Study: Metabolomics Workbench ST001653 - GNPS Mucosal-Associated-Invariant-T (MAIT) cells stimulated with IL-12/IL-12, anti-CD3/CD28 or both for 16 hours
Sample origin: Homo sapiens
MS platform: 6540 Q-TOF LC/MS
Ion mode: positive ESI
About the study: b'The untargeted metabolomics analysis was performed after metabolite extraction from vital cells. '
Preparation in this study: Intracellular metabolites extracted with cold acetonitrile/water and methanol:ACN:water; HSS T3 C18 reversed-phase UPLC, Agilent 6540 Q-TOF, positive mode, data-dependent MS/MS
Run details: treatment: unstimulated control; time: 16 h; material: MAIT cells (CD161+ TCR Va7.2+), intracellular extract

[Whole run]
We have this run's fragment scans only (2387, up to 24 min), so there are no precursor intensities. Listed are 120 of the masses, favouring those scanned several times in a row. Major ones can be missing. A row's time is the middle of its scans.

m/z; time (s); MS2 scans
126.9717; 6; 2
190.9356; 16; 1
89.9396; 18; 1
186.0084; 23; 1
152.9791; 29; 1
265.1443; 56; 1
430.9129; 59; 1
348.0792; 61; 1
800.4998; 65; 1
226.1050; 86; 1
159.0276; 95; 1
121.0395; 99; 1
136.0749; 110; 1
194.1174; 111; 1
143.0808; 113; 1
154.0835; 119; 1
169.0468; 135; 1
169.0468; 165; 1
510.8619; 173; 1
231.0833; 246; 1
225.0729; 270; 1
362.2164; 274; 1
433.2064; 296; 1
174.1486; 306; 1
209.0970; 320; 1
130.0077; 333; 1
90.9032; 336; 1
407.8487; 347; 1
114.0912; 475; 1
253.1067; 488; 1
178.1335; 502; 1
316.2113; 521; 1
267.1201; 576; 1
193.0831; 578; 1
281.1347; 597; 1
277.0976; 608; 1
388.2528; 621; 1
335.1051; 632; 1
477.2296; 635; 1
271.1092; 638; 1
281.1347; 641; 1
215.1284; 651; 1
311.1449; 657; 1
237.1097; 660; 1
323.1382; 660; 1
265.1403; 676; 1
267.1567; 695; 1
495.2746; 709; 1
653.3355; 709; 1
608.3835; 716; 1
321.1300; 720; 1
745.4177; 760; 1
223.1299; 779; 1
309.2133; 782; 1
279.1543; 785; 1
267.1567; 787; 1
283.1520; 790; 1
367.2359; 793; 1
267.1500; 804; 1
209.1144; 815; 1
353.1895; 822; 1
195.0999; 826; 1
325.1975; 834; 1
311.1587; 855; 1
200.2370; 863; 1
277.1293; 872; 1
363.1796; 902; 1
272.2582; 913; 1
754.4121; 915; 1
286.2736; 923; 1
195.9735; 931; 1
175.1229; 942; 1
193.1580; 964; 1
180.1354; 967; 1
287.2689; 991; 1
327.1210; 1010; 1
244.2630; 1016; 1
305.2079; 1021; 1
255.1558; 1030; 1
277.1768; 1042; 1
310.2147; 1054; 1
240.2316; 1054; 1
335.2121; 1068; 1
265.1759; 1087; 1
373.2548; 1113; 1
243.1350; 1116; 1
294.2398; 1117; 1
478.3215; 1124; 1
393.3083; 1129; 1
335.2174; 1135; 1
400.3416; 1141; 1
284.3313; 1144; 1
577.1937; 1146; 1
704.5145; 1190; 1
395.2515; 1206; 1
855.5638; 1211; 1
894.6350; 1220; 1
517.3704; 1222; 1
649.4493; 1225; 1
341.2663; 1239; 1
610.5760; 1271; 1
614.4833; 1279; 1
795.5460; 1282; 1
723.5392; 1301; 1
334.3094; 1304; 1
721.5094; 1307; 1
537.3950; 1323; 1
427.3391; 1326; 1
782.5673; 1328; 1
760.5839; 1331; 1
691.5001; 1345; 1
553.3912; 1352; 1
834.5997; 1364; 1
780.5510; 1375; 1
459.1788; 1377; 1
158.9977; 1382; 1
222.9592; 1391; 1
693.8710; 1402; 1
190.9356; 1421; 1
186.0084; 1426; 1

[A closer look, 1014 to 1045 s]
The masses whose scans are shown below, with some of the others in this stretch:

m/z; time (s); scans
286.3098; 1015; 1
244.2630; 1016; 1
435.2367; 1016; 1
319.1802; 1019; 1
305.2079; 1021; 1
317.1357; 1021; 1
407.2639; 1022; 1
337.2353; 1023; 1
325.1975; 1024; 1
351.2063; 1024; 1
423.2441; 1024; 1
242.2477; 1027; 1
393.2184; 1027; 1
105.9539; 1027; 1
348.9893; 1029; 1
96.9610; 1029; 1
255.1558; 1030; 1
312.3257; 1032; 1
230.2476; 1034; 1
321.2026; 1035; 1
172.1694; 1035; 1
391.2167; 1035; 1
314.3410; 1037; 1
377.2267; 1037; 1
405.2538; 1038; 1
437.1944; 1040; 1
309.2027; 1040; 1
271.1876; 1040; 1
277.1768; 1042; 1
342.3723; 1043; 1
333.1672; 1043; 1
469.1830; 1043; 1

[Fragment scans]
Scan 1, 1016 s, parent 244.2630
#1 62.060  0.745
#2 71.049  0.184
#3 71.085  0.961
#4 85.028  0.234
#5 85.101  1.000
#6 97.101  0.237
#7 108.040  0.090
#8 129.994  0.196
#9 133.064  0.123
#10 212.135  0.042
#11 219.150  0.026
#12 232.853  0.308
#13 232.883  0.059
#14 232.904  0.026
C15H34NO+; most likely C15H33NO as [M+H]+. No structure assigned. (p = 0.94).
Ranked candidates for C15H33NO [M+H]+:
- 2-(tridecan-2-ylamino)ethanol, CCCCCCCCCCCC(C)NCCO: 0.20
- 1-(tridecan-2-ylamino)ethanol, CCCCCCCCCCCC(C)NC(C)O: 0.07
- none of these: 0.73
Peaks:
- 62.060: C2H8NO+
- 71.049: C4H7O+
- 71.085: C5H11+
- 85.101: C6H13+
- 97.101: C7H13+

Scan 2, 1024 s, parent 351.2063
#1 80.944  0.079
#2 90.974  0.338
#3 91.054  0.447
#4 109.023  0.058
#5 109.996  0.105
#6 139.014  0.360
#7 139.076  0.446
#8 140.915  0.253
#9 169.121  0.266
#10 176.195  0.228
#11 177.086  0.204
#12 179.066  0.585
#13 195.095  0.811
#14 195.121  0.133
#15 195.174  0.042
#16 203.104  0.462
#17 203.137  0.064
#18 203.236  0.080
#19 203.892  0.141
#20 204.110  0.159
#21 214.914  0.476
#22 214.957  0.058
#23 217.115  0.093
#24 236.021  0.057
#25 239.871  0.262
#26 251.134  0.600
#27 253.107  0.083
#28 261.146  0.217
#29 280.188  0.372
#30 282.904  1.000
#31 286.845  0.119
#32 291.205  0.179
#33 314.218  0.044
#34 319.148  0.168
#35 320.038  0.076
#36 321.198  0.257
No confident formula. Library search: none.

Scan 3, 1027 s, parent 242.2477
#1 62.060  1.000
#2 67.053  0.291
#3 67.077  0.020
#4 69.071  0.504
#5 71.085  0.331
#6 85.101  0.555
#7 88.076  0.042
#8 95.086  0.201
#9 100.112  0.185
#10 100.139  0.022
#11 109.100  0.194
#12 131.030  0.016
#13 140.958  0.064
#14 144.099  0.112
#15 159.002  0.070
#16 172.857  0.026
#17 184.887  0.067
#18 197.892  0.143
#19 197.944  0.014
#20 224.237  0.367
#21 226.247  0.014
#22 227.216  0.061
C15H32NO+; most likely C15H31NO as [M+H]+. No structure assigned. (p = 0.95).
Ranked candidates for C15H31NO [M+H]+:
- 2-(tridec-1-enylamino)ethanol, CCCCCCCCCCCC=CNCCO: 0.48
- octapinol, CCCC(CCC)CC1CCN(CCO)CC1: 0.07
- none of these: 0.45
Peaks:
- 62.060: C2H8NO+
- 67.053: C5H7+
- 69.071: C5H9+
- 71.085: C5H11+
- 85.101: C6H13+
- 88.076: C4H10NO+
- 95.086: C7H11+
- 100.112: C6H14N+
- 109.100: C8H13+
- 224.237: C15H30N+ (loss of H2O)

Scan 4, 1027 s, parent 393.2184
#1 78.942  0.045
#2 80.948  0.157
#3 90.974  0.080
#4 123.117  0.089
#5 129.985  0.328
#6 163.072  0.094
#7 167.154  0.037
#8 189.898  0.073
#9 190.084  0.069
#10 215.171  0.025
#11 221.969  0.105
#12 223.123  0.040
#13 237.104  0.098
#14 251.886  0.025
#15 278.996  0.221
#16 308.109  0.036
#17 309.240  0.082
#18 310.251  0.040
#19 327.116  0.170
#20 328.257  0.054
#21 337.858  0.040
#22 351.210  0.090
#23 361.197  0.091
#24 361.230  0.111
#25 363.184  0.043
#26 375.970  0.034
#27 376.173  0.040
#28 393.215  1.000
No confident formula. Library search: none.

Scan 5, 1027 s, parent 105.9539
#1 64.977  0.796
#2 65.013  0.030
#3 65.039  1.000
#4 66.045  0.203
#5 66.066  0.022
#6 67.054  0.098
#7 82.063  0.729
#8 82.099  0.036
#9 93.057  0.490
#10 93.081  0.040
No confident formula. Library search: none.

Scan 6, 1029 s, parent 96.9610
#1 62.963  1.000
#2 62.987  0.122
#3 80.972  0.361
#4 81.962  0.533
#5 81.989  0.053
Likely inorganic or metal-containing ion. (p = 0.65)

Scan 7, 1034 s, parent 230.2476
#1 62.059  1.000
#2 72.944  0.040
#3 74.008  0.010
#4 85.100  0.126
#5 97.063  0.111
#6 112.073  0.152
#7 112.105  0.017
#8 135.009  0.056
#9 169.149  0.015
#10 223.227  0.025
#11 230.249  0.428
C14H32NO+; most likely C14H31NO as [M+H]+. No structure assigned. (p = 0.95).
Peaks:
- 62.059: C2H8NO+
- 230.249: precursor

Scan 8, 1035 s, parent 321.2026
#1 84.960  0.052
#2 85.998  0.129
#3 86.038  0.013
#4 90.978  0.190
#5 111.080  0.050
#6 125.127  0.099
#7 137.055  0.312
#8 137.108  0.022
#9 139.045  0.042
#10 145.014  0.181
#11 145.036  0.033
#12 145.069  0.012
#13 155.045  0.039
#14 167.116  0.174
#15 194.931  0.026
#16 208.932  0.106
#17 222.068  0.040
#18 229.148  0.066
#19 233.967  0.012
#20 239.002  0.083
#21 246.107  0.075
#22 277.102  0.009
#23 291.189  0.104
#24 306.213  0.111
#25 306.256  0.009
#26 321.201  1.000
No confident formula. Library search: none.

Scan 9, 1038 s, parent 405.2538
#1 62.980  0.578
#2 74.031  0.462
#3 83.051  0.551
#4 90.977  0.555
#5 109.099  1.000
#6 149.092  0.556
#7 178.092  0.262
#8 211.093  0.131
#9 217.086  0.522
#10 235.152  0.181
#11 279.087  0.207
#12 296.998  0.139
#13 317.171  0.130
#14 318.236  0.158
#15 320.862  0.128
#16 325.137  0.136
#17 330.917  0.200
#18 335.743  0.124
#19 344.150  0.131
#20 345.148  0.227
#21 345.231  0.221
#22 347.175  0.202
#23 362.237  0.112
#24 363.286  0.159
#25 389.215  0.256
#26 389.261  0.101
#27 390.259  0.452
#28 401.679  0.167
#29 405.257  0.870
Neutral losses: C2H4O2 to 345.231. No confident formula. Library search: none.

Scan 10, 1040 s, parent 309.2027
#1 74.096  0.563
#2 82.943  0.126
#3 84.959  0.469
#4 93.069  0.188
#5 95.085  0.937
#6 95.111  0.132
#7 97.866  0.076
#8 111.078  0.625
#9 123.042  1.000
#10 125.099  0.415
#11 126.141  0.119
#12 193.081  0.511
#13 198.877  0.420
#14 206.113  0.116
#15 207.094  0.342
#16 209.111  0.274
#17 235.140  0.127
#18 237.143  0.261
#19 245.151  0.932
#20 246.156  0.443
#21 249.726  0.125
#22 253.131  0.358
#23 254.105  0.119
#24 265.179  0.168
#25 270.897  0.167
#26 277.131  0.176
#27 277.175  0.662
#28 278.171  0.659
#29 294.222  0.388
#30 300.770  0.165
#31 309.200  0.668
No confident formula. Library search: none.

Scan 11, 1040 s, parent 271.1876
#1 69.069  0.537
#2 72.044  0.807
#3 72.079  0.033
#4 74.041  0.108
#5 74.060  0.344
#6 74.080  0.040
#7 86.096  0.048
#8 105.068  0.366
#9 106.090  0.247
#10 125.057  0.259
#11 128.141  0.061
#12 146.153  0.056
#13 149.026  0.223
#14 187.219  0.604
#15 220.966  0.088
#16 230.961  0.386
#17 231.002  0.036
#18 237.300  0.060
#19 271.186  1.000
No confident formula. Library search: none.

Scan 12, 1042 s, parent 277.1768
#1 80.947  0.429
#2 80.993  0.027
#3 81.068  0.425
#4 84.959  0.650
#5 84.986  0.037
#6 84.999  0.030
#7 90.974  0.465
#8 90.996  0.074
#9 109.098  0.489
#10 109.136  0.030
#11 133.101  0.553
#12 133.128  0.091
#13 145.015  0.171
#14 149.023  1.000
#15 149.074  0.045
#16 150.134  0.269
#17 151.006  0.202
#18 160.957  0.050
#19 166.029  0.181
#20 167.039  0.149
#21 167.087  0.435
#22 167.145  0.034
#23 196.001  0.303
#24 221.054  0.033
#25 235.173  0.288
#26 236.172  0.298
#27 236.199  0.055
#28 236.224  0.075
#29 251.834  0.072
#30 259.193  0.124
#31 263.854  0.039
Best ion formula, uncertain: C15H26NaO3+. Much of the strong signal is not assigned to this ion.

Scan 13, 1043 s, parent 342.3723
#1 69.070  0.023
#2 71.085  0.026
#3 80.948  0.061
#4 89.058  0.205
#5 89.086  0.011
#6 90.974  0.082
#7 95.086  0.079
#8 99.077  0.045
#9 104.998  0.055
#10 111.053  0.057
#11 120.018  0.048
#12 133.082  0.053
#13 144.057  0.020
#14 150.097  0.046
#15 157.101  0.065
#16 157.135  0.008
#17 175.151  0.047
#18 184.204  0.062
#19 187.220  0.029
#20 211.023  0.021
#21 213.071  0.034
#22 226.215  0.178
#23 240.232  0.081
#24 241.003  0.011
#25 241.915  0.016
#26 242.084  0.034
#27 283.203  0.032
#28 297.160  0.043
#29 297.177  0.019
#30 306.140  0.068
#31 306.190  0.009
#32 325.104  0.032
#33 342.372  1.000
Best ion formula, uncertain: C22H48NO+. A better scan would help confirm this.

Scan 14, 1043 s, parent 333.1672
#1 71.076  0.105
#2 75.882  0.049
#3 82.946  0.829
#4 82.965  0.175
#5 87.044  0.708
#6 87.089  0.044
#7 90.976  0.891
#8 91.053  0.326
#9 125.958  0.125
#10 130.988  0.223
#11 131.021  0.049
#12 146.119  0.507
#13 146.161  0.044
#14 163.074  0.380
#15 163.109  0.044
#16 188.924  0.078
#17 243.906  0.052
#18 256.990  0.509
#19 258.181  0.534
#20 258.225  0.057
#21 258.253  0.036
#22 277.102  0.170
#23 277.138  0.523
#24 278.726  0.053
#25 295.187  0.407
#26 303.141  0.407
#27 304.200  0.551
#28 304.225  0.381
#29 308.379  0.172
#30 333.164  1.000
No confident formula. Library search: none.

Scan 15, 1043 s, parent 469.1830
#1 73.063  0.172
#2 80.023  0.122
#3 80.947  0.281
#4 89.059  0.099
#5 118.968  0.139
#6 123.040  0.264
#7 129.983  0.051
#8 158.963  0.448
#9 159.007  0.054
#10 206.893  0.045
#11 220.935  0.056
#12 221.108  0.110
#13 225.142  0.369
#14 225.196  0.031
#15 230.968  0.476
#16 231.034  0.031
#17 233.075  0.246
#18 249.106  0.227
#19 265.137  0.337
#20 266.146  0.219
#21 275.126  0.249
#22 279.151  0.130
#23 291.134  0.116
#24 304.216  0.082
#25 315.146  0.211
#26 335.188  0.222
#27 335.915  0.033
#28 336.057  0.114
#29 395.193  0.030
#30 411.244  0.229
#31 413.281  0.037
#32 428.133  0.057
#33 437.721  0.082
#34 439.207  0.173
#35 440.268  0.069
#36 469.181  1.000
Best ion formula, uncertain: C24H30NaO8+. A better scan would help confirm this. Much of the strong signal is not assigned to this ion.

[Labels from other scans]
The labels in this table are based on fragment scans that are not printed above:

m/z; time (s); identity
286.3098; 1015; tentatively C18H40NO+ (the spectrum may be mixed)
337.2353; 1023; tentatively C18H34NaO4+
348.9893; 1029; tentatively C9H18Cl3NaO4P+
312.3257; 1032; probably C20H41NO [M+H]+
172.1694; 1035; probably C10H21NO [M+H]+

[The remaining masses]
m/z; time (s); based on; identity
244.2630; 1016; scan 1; probably C15H33NO [M+H]+
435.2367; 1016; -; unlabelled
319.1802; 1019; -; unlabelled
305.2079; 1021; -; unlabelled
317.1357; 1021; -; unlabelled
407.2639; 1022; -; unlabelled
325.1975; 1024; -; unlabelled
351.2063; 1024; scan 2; unlabelled
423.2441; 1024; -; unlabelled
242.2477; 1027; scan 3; probably C15H31NO [M+H]+
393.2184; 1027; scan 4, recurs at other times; unlabelled (perhaps background, or a peak's tail)
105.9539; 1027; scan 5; unlabelled
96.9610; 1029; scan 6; probably an inorganic or metal-containing ion
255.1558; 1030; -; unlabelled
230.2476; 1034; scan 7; probably C14H31NO [M+H]+
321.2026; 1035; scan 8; unlabelled
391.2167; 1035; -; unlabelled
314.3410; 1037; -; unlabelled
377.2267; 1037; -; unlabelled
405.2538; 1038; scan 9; unlabelled
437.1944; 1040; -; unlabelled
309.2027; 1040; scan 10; unlabelled
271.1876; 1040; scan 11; unlabelled
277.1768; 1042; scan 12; tentatively C15H26NaO3+ (the spectrum may be mixed)
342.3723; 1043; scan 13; tentatively C22H48NO+
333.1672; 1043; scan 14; unlabelled
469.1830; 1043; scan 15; tentatively C24H30NaO8+ (the spectrum may be mixed)